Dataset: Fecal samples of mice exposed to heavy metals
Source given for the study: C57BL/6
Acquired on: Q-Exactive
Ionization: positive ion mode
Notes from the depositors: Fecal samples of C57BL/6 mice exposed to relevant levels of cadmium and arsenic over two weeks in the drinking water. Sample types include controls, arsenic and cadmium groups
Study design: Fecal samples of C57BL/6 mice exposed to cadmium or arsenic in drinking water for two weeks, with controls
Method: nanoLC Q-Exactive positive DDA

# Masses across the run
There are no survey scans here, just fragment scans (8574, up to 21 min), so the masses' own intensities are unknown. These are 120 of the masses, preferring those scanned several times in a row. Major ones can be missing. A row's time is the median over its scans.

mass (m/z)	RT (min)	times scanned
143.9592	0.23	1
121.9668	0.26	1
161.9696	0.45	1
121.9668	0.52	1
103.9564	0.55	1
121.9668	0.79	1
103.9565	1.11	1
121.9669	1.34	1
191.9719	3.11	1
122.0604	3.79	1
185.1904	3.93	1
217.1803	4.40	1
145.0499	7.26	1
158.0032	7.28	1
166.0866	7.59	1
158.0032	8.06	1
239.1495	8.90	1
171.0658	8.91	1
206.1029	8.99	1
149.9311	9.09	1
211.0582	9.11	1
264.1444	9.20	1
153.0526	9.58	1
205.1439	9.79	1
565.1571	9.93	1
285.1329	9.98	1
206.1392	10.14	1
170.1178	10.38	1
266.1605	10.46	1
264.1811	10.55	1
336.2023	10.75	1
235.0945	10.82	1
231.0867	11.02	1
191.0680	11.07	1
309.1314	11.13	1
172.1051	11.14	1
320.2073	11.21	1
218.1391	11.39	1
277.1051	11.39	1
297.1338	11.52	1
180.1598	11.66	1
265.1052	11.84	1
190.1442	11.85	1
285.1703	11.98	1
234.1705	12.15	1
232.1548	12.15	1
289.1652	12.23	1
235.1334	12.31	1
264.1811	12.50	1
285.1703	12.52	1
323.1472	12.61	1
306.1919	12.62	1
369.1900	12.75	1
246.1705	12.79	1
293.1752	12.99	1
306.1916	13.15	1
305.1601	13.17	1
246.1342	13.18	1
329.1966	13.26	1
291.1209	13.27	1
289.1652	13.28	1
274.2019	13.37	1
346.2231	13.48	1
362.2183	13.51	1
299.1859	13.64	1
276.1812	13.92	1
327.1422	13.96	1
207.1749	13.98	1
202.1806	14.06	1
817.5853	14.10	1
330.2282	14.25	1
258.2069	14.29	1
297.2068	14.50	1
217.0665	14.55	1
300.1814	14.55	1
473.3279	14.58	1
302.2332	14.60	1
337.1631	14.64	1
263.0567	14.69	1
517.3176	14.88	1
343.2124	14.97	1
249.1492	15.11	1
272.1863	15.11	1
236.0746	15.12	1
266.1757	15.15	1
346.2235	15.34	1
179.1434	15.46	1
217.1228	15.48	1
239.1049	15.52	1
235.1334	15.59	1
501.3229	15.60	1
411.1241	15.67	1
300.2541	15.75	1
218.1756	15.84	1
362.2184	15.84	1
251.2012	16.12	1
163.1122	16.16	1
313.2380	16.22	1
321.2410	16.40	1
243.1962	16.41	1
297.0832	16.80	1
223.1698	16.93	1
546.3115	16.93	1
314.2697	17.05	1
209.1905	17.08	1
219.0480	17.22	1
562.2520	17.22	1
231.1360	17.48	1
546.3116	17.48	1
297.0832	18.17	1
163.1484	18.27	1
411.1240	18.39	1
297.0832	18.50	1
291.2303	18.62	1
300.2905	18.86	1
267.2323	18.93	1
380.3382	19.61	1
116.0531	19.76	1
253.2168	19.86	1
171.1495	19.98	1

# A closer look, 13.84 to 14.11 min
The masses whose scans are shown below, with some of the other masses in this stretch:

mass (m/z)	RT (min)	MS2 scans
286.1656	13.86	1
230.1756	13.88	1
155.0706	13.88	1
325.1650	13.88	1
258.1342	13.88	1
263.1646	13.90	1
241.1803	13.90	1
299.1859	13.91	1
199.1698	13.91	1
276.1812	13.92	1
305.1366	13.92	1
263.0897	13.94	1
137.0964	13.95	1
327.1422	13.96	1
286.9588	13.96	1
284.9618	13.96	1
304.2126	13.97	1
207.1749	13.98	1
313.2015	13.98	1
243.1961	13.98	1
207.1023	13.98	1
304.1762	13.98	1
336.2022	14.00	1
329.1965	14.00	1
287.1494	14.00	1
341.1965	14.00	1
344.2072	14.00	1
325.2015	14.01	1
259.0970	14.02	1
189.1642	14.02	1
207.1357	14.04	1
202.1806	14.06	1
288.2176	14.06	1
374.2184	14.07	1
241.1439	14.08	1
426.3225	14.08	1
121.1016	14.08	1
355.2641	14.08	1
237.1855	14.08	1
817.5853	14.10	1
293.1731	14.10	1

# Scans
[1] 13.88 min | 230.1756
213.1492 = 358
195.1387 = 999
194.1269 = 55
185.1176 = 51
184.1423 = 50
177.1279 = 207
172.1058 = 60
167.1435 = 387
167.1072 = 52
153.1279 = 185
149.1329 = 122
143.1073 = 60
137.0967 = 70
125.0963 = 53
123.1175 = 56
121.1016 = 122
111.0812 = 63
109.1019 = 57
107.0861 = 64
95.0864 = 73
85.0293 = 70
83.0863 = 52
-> Likely formula C12H20O3 ([M+NH4]+, ion C12H24NO3+). Confidence 0.96.
Peak assignments:
83.0863 C6H11+
85.0293 C4H5O2+
95.0864 C7H11+
107.0861 C8H11+
109.1019 C8H13+
111.0812 C7H11O+
121.1016 C9H13+
123.1175 C9H15+
125.0963 C8H13O+
137.0967 C9H13O+
143.1073 C8H15O2+
149.1329 C11H17+
153.1279 C10H17O+
167.1072 C10H15O2+
167.1435 C11H19O+
177.1279 C12H17O+
185.1176 C10H17O3+
195.1387 C12H19O2+
213.1492 C12H21O3+

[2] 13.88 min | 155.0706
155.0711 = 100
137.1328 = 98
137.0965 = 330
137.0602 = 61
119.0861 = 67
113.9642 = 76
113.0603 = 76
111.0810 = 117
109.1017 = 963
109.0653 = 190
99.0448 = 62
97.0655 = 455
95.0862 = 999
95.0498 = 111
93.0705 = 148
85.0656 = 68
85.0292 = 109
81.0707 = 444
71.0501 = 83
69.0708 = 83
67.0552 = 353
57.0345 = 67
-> Likely formula C8H10O3 ([M+H]+, ion C8H11O3+). Confidence 0.75.
Peak assignments:
57.0345 C3H5O+
67.0552 C5H7+
69.0708 C5H9+
71.0501 C4H7O+
81.0707 C6H9+
85.0292 C4H5O2+
85.0656 C5H9O+
93.0705 C7H9+
95.0498 C6H7O+
97.0655 C6H9O+
99.0448 C5H7O2+
109.0653 C7H9O+
111.0810 C7H11O+
113.0603 C6H9O2+
137.0602 C8H9O2+
155.0711 C8H11O3+ (precursor)

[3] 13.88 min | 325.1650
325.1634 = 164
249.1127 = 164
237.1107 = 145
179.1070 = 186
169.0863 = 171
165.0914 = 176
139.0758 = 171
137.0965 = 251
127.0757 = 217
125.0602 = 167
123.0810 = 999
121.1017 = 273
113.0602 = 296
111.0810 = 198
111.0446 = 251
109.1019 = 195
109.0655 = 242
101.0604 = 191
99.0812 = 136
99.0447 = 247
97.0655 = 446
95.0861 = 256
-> Ion formula probably C15H26NaO6+. This ion alone may not settle the call. Confidence 0.81.
Peak assignments:
95.0861 C7H11+
97.0655 C6H9O+
99.0447 C5H7O2+
99.0812 C6H11O+
101.0604 C5H9O2+
109.0655 C7H9O+
109.1019 C8H13+
111.0446 C6H7O2+
111.0810 C7H11O+
113.0602 C6H9O2+
121.1017 C9H13+
123.0810 C8H11O+
125.0602 C7H9O2+
127.0757 C7H11O2+
137.0965 C9H13O+
139.0758 C8H11O2+
165.0914 C10H13O2+
169.0863 C9H13O3+
179.1070 C11H15O2+
237.1107 C11H18NaO4+
325.1634 C15H26NaO6+ (precursor)

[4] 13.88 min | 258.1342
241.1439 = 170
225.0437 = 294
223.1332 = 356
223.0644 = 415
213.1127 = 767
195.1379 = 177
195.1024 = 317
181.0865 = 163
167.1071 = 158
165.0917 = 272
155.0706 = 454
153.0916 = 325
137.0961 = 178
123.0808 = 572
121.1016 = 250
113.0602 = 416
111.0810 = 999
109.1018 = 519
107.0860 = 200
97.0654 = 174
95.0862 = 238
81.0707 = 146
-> Ion formula probably C12H20NO5+. Confidence 0.65.
Peak assignments:
81.0707 C6H9+
95.0862 C7H11+
97.0654 C6H9O+
107.0860 C8H11+
109.1018 C8H13+
111.0810 C7H11O+
113.0602 C6H9O2+
121.1016 C9H13+
123.0808 C8H11O+
137.0961 C9H13O+
153.0916 C9H13O2+
155.0706 C8H11O3+
165.0917 C10H13O2+
167.1071 C10H15O2+
181.0865 C10H13O3+
195.1024 C11H15O3+
213.1127 C11H17O4+

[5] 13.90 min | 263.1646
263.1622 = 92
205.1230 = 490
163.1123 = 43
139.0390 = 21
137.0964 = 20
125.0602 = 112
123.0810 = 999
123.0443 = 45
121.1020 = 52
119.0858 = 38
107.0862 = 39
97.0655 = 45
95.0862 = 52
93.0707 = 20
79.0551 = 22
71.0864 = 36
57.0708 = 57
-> The ion is C16H23O3+. This ion alone may not settle the call. Confidence 0.97.
Peak assignments:
57.0708 C4H9+
95.0862 C7H11+
97.0655 C6H9O+
121.1020 C9H13+
123.0443 C7H7O2+
123.0810 C8H11O+
125.0602 C7H9O2+
163.1123 C11H15O+
205.1230 C13H17O2+

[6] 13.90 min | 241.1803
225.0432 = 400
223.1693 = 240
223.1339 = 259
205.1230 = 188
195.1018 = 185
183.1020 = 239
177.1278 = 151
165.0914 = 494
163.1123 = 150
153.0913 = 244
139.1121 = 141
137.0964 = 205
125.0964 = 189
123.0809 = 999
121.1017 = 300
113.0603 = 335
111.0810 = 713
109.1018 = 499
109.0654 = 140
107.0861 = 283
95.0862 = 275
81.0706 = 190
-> Likely formula C14H24O3 ([M+H]+, ion C14H25O3+). Confidence 0.78.
Peak assignments:
81.0706 C6H9+
95.0862 C7H11+
107.0861 C8H11+
109.0654 C7H9O+
109.1018 C8H13+
111.0810 C7H11O+
113.0603 C6H9O2+
121.1017 C9H13+
123.0809 C8H11O+
125.0964 C8H13O+
137.0964 C9H13O+
139.1121 C9H15O+
153.0913 C9H13O2+
163.1123 C11H15O+
177.1278 C12H17O+
183.1020 C10H15O3+

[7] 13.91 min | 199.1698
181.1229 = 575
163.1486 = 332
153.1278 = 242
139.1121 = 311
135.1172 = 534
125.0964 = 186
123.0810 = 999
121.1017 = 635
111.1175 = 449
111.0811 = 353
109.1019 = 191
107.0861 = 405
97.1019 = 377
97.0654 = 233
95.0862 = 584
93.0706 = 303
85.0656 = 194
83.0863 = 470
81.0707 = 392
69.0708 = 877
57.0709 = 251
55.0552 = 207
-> Likely formula C12H22O2 ([M+H]+, ion C12H23O2+). Confidence 0.95.
Ranked candidates for C12H22O2 [M+H]+:
5-Dodecanolide, CCCCCCCC1CCCC(=O)O1: 6%
oct-7-enyl 2-methylpropanoate, C=CCCCCCCOC(=O)C(C)C: 4%
not listed: 90%
Peak assignments:
55.0552 C4H7+
57.0709 C4H9+
69.0708 C5H9+
81.0707 C6H9+
83.0863 C6H11+
85.0656 C5H9O+
93.0706 C7H9+
95.0862 C7H11+
97.0654 C6H9O+
97.1019 C7H13+
107.0861 C8H11+
109.1019 C8H13+
111.0811 C7H11O+
111.1175 C8H15+
121.1017 C9H13+
125.0964 C8H13O+
135.1172 C10H15+
139.1121 C9H15O+
153.1278 C10H17O+
163.1486 C12H19+

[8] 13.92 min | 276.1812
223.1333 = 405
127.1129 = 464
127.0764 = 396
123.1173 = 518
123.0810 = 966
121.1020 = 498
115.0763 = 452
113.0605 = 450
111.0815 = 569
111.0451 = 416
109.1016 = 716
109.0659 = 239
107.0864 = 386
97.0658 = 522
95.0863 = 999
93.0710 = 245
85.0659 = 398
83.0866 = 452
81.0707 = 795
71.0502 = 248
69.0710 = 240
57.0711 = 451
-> Likely formula C13H22O5 ([M+NH4]+, ion C13H26NO5+). Confidence 0.94.
Peak assignments:
57.0711 C4H9+
69.0710 C5H9+
71.0502 C4H7O+
81.0707 C6H9+
83.0866 C6H11+
85.0659 C5H9O+
93.0710 C7H9+
95.0863 C7H11+
97.0658 C6H9O+
107.0864 C8H11+
109.0659 C7H9O+
109.1016 C8H13+
111.0451 C6H7O2+
111.0815 C7H11O+
113.0605 C6H9O2+
115.0763 C6H11O2+
121.1020 C9H13+
123.0810 C8H11O+
123.1173 C9H15+
127.0764 C7H11O2+
127.1129 C8H15O+
223.1333 C13H19O3+

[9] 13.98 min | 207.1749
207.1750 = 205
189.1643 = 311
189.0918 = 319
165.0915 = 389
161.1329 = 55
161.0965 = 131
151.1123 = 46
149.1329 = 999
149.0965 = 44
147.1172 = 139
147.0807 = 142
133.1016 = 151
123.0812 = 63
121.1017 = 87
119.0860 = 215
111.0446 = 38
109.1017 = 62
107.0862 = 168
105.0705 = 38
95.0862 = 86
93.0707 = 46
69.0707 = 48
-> Likely formula C14H22O ([M+H]+, ion C14H23O+). Confidence 0.72.
Ranked candidates for C14H22O [M+H]+:
alpha-Irone, CC(=O)C=CC1C(C)=CCC(C)C1(C)C: 19%
CCC1=CCCC(C)(C)C1C=CC(C)=O: 4%
4-(2,6,6-trimethylcyclohexen-1-yl)pent-3-en-2-one, CC(=O)C=C(C)C1=C(C)CCCC1(C)C: 3%
not listed: 74%
Peak assignments:
69.0707 C5H9+
93.0707 C7H9+
95.0862 C7H11+
107.0862 C8H11+
109.1017 C8H13+
119.0860 C9H11+
121.1017 C9H13+
123.0812 C8H11O+
133.1016 C10H13+
147.1172 C11H15+
149.0965 C10H13O+
149.1329 C11H17+
151.1123 C10H15O+
161.1329 C12H17+
189.1643 C14H21+
207.1750 C14H23O+ (precursor)

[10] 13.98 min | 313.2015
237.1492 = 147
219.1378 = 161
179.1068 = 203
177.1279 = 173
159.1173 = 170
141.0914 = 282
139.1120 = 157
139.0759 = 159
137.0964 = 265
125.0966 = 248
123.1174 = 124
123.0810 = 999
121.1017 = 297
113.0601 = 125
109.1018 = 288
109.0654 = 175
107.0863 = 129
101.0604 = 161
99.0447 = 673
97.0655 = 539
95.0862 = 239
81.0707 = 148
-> Likely formula C17H28O5 ([M+H]+, ion C17H29O5+). Confidence 0.84.
Peak assignments:
81.0707 C6H9+
95.0862 C7H11+
97.0655 C6H9O+
99.0447 C5H7O2+
101.0604 C5H9O2+
107.0863 C8H11+
109.0654 C7H9O+
109.1018 C8H13+
113.0601 C6H9O2+
121.1017 C9H13+
123.0810 C8H11O+
123.1174 C9H15+
125.0966 C8H13O+
137.0964 C9H13O+
139.0759 C8H11O2+
139.1120 C9H15O+
141.0914 C8H13O2+
159.1173 C12H15+
177.1279 C12H17O+
179.1068 C11H15O2+
237.1492 C14H21O3+

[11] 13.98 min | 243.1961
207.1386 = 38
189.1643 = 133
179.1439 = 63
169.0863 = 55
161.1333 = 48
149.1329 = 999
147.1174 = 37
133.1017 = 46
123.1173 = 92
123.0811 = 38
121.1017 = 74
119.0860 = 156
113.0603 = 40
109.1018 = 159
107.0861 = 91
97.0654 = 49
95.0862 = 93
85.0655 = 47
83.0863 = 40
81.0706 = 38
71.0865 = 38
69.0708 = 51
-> Likely formula C14H26O3 ([M+H]+, ion C14H27O3+). Confidence 0.95.
Peak assignments:
69.0708 C5H9+
83.0863 C6H11+
85.0655 C5H9O+
95.0862 C7H11+
97.0654 C6H9O+
107.0861 C8H11+
109.1018 C8H13+
119.0860 C9H11+
121.1017 C9H13+
123.1173 C9H15+
133.1017 C10H13+
149.1329 C11H17+
161.1333 C12H17+
179.1439 C12H19O+
189.1643 C14H21+

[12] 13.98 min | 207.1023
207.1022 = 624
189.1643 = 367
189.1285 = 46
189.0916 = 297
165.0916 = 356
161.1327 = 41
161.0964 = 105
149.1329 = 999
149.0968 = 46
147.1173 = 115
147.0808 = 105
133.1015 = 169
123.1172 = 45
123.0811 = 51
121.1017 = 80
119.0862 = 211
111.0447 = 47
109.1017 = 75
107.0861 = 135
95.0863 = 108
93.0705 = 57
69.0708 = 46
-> The ion is C12H15O3+. Confidence 1.00.
Peak assignments:
69.0708 C5H9+
93.0705 C7H9+
95.0863 C7H11+
107.0861 C8H11+
109.1017 C8H13+
111.0447 C6H7O2+
119.0862 C9H11+
121.1017 C9H13+
123.0811 C8H11O+
123.1172 C9H15+
133.1015 C10H13+
147.0808 C10H11O+
149.0968 C10H13O+
161.0964 C11H13O+
165.0916 C10H13O2+
189.0916 C12H13O2+
207.1022 C12H15O3+ (precursor)

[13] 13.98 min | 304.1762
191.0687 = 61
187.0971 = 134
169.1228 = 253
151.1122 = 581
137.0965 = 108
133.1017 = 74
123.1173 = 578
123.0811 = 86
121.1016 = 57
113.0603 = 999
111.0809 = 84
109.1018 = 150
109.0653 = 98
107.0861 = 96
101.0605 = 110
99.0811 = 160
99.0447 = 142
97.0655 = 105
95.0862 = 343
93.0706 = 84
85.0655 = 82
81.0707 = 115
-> Ion formula probably C14H26NO6+. Confidence 0.82.
Peak assignments:
81.0707 C6H9+
85.0655 C5H9O+
93.0706 C7H9+
95.0862 C7H11+
97.0655 C6H9O+
99.0447 C5H7O2+
99.0811 C6H11O+
101.0605 C5H9O2+
107.0861 C8H11+
109.0653 C7H9O+
109.1018 C8H13+
111.0809 C7H11O+
113.0603 C6H9O2+
121.1016 C9H13+
123.0811 C8H11O+
123.1173 C9H15+
133.1017 C10H13+
137.0965 C9H13O+
151.1122 C10H15O+
169.1228 C10H17O2+
187.0971 C9H15O4+

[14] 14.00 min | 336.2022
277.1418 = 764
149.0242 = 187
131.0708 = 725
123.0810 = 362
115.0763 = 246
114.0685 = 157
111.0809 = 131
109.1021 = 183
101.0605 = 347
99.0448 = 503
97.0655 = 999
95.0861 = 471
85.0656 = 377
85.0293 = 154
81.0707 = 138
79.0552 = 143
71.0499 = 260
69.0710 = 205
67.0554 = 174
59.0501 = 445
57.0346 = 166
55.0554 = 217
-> Fragments with one fitting formula: 115.0763 C6H11O2+, 109.1021 C8H13+, 101.0605 C5H9O2+, 99.0448 C5H7O2+, 97.0655 C6H9O+, 95.0861 C7H11+, 85.0656 C5H9O+, 85.0293 C4H5O2+, 81.0707 C6H9+, 79.0552 C6H7+, 71.0499 C4H7O+, 69.0710 C5H9+, 67.0554 C5H7+, 59.0501 C3H7O+, 57.0346 C3H5O+, 55.0554 C4H7+.

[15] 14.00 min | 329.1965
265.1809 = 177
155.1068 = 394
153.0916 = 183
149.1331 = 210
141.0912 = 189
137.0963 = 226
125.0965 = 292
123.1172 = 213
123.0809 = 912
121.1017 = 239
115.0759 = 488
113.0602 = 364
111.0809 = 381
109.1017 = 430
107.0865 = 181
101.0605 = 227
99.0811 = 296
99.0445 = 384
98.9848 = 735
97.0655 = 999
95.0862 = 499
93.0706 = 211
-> Likely formula C17H28O6 ([M+H]+, ion C17H29O6+). Confidence 0.84.
Peak assignments:
93.0706 C7H9+
95.0862 C7H11+
97.0655 C6H9O+
99.0445 C5H7O2+
99.0811 C6H11O+
101.0605 C5H9O2+
107.0865 C8H11+
109.1017 C8H13+
111.0809 C7H11O+
113.0602 C6H9O2+
115.0759 C6H11O2+
121.1017 C9H13+
123.0809 C8H11O+
123.1172 C9H15+
125.0965 C8H13O+
137.0963 C9H13O+
141.0912 C8H13O2+
149.1331 C11H17+
153.0916 C9H13O2+
155.1068 C9H15O2+
265.1809 C16H25O3+

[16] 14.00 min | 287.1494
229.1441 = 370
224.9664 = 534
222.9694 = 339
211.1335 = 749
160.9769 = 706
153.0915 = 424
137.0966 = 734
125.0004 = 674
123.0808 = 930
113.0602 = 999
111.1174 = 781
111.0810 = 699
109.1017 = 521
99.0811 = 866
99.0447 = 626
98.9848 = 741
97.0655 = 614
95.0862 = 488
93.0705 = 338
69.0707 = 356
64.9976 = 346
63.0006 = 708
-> Ion formula probably C14H23O6+. Confidence 0.60.
Peak assignments:
69.0707 C5H9+
93.0705 C7H9+
95.0862 C7H11+
97.0655 C6H9O+
99.0447 C5H7O2+
99.0811 C6H11O+
109.1017 C8H13+
111.0810 C7H11O+
111.1174 C8H15+
113.0602 C6H9O2+
123.0808 C8H11O+
137.0966 C9H13O+
153.0915 C9H13O2+
211.1335 C12H19O3+
229.1441 C12H21O4+

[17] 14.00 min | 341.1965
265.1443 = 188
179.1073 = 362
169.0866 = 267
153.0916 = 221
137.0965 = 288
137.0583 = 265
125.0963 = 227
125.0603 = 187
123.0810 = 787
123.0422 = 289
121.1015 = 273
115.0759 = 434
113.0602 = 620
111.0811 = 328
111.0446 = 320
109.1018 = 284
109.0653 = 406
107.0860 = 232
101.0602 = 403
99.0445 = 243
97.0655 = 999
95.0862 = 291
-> Ion formula probably C18H29O6+. Confidence 0.80.
Peak assignments:
95.0862 C7H11+
97.0655 C6H9O+
99.0445 C5H7O2+
101.0602 C5H9O2+
107.0860 C8H11+
109.0653 C7H9O+
109.1018 C8H13+
111.0446 C6H7O2+
111.0811 C7H11O+
113.0602 C6H9O2+
115.0759 C6H11O2+
121.1015 C9H13+
123.0810 C8H11O+
125.0603 C7H9O2+
125.0963 C8H13O+
137.0965 C9H13O+
153.0916 C9H13O2+
169.0866 C9H13O3+
179.1073 C11H15O2+
265.1443 C15H21O4+

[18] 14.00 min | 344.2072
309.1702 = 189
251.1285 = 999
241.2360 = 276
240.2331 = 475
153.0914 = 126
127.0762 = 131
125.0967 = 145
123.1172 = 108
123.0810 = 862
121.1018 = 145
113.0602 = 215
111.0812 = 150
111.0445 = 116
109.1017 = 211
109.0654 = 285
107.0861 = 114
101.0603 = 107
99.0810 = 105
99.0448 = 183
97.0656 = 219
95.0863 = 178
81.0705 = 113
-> Ion formula probably C17H30NO6+. Confidence 0.79.
Peak assignments:
81.0705 C6H9+
95.0863 C7H11+
97.0656 C6H9O+
99.0448 C5H7O2+
99.0810 C6H11O+
101.0603 C5H9O2+
107.0861 C8H11+
109.0654 C7H9O+
109.1017 C8H13+
111.0445 C6H7O2+
111.0812 C7H11O+
113.0602 C6H9O2+
121.1018 C9H13+
123.0810 C8H11O+
123.1172 C9H15+
125.0967 C8H13O+
127.0762 C7H11O2+
153.0914 C9H13O2+
251.1285 C14H19O4+
309.1702 C17H25O5+

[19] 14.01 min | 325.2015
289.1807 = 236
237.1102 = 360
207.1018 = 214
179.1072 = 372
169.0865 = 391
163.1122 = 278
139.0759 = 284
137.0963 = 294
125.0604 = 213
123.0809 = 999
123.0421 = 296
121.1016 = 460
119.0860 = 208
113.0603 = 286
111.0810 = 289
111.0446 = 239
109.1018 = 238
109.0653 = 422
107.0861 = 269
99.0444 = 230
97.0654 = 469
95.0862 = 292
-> The ion is C18H29O5+. Confidence 0.99.
Peak assignments:
95.0862 C7H11+
97.0654 C6H9O+
99.0444 C5H7O2+
107.0861 C8H11+
109.0653 C7H9O+
109.1018 C8H13+
111.0446 C6H7O2+
111.0810 C7H11O+
113.0603 C6H9O2+
119.0860 C9H11+
121.1016 C9H13+
123.0809 C8H11O+
125.0604 C7H9O2+
137.0963 C9H13O+
139.0759 C8H11O2+
163.1122 C11H15O+
169.0865 C9H13O3+
179.1072 C11H15O2+
207.1018 C12H15O3+
289.1807 C18H25O3+

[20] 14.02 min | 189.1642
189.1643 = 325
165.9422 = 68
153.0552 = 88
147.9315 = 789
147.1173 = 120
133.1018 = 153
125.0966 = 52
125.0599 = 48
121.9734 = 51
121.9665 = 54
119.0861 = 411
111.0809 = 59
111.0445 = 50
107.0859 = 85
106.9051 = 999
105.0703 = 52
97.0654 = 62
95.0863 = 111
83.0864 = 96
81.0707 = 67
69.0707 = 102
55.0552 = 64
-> Appears at about the same time as scan 9, and together they fit one molecule, C14H22O, as [M+H]+ there and [M+H-H2O]+ here. That would make the ion C14H21+.

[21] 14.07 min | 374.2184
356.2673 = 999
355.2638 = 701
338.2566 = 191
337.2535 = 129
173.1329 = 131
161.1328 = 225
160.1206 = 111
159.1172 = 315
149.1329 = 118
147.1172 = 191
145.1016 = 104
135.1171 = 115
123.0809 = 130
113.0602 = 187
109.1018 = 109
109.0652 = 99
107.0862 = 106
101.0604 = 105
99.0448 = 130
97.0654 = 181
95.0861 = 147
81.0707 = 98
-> Fragments with one fitting formula: 173.1329 C13H17+, 161.1328 C12H17+, 159.1172 C12H15+, 149.1329 C11H17+, 147.1172 C11H15+, 145.1016 C11H13+, 135.1171 C10H15+, 109.1018 C8H13+, 107.0862 C8H11+, 101.0604 C5H9O2+, 99.0448 C5H7O2+, 97.0654 C6H9O+, 95.0861 C7H11+, 81.0707 C6H9+.

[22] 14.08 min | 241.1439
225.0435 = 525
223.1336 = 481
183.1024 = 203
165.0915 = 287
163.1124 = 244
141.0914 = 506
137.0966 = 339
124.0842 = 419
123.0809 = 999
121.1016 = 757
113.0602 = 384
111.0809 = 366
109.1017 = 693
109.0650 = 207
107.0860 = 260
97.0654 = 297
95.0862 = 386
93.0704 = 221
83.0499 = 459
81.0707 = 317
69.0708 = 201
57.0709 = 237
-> Likely formula C13H20O4 ([M+H]+, ion C13H21O4+). Confidence 0.76.
Peak assignments:
57.0709 C4H9+
69.0708 C5H9+
81.0707 C6H9+
83.0499 C5H7O+
93.0704 C7H9+
95.0862 C7H11+
97.0654 C6H9O+
107.0860 C8H11+
109.0650 C7H9O+
109.1017 C8H13+
111.0809 C7H11O+
113.0602 C6H9O2+
121.1016 C9H13+
123.0809 C8H11O+
137.0966 C9H13O+
141.0914 C8H13O2+
163.1124 C11H15O+
165.0915 C10H13O2+
183.1024 C10H15O3+
223.1336 C13H19O3+

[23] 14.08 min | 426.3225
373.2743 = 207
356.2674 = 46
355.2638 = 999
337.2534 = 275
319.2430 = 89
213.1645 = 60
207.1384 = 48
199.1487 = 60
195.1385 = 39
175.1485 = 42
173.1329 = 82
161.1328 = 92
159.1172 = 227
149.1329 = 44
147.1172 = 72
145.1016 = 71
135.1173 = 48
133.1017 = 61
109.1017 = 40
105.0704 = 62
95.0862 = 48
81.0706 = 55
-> [M+NH4]+ of C24H40O5, probably Muricholic acid, CC(CCC(=O)O)C1CCC2C3C(O)C(O)C4CC(O)CCC4(C)C3CCC12C. Confidence 0.73.
Ranked candidates for C24H40O5 [M+NH4]+:
Muricholic acid, CC(CCC(=O)O)C1CCC2C3C(O)C(O)C4CC(O)CCC4(C)C3CCC12C: 73%
CC(CCC(=O)O)C1CCC2C3C(O)CC4CC(O)CCC4(C)C3C(O)CC12C: 5%
not listed: 22%
Peak assignments:
81.0706 C6H9+
95.0862 C7H11+
105.0704 C8H9+
133.1017 C10H13+
135.1173 C10H15+
145.1016 C11H13+
147.1172 C11H15+
149.1329 C11H17+
159.1172 C12H15+
161.1328 C12H17+
173.1329 C13H17+
175.1485 C13H19+
199.1487 C15H19+
207.1384 C13H19O2+
213.1645 C16H21+
337.2534 C24H33O+
355.2638 C24H35O2+
373.2743 C24H37O3+

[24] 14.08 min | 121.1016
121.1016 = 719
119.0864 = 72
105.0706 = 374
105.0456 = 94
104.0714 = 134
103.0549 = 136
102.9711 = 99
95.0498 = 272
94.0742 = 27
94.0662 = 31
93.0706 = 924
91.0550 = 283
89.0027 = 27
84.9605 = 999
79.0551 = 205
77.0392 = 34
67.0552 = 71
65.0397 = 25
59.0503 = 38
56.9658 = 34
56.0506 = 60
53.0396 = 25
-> The ion is C9H13+. Confidence 1.00.
Ranked candidates for C9H14O [M+H-H2O]+:
2-methylocta-3,5,7-trien-2-ol, C=CC=CC=CC(C)(C)O: 6%
nona-3,5,7-trien-2-ol, CC=CC=CC=CC(C)O: 6%
2,6-dimethylhept-5-en-3-yn-2-ol, CC(C)=CC#CC(C)(C)O: 4%
not listed: 84%
Peak assignments:
67.0552 C5H7+
79.0551 C6H7+
91.0550 C7H7+
93.0706 C7H9+
105.0706 C8H9+
121.1016 C9H13+ (precursor)

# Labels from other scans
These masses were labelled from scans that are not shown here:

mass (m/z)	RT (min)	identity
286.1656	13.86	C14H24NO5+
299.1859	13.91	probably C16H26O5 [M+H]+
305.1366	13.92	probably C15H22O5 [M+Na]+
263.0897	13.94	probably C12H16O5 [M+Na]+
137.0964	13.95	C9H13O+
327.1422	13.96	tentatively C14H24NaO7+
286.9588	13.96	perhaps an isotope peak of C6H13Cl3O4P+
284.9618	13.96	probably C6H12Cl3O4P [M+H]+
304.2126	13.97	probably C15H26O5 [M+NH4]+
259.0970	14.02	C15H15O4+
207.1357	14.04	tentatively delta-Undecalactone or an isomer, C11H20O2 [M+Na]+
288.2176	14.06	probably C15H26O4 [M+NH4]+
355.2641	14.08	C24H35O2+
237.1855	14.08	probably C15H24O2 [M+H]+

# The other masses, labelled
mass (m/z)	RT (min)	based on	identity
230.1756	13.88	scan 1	probably C12H20O3 [M+NH4]+
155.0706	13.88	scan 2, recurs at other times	probably C8H10O3 [M+H]+ (perhaps background, or a peak's tail)
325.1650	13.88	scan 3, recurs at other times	tentatively C15H26NaO6+ (perhaps background, or a peak's tail)
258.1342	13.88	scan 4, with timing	probably [M+NH4]+ of the molecule that gives 263.0897 (C12H16O5)
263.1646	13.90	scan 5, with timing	probably [M+H-2H2O]+ of the molecule that gives 299.1859 (C16H26O5)
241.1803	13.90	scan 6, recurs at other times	probably C14H24O3 [M+H]+ (perhaps background, or a peak's tail)
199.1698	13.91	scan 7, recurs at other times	probably C12H22O2 [M+H]+ (perhaps background, or a peak's tail)
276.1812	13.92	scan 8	probably C13H22O5 [M+NH4]+
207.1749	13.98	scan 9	probably C14H22O [M+H]+
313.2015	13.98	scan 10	probably C17H28O5 [M+H]+
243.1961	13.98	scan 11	probably C14H26O3 [M+H]+
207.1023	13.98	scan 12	C12H15O3+
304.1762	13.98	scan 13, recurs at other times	tentatively C14H26NO6+ (perhaps background, or a peak's tail)
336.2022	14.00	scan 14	no label
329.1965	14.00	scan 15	probably C17H28O6 [M+H]+
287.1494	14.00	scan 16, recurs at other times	tentatively C14H23O6+ (perhaps background, or a peak's tail)
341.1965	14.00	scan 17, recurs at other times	tentatively C18H29O6+ (perhaps background, or a peak's tail)
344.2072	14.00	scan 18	tentatively C17H30NO6+
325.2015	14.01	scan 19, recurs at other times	C18H29O5+ (perhaps background, or a peak's tail)
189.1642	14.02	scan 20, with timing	probably [M+H-H2O]+ of the molecule that gives 207.1749 (C14H22O)
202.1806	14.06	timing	probably [M+NH4]+ of the molecule that gives 207.1357 (tentatively delta-Undecalactone or an isomer)
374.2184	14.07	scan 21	no label
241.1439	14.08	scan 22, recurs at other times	probably C13H20O4 [M+H]+ (perhaps background, or a peak's tail)
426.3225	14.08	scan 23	likely Muricholic acid, C24H40O5 [M+NH4]+
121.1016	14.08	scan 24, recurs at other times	C9H13+ (perhaps background, or a peak's tail)
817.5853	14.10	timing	probably [2M+H]+ of the molecule that gives 426.3225 (likely Muricholic acid)
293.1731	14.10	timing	probably [M+Na]+ of the molecule that gives 288.2176 (C15H26O4)

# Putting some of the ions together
- At 13.91 min, 2 masses probably come from one molecule, C16H26O5: 299.1859 [M+H]+ and 263.1646 [M+H-2H2O]+.
- At 13.94 min, 2 masses probably come from one molecule, C12H16O5: 263.0897 [M+Na]+ and 258.1342 [M+NH4]+.
- At 13.98 min, 2 masses probably come from one molecule, C14H22O: 207.1749 [M+H]+ and 189.1642 [M+H-H2O]+.
- At 14.04 min, 2 masses probably come from one molecule, tentatively delta-Undecalactone or an isomer (C11H20O2): 207.1357 [M+Na]+ and 202.1806 [M+NH4]+.
- At 14.06 min, 2 masses probably come from one molecule, C15H26O4: 288.2176 [M+NH4]+ and 293.1731 [M+Na]+.
- At 14.08 min, 2 masses probably come from one molecule, likely Muricholic acid (C24H40O5): 426.3225 [M+NH4]+ and 817.5853 [2M+H]+.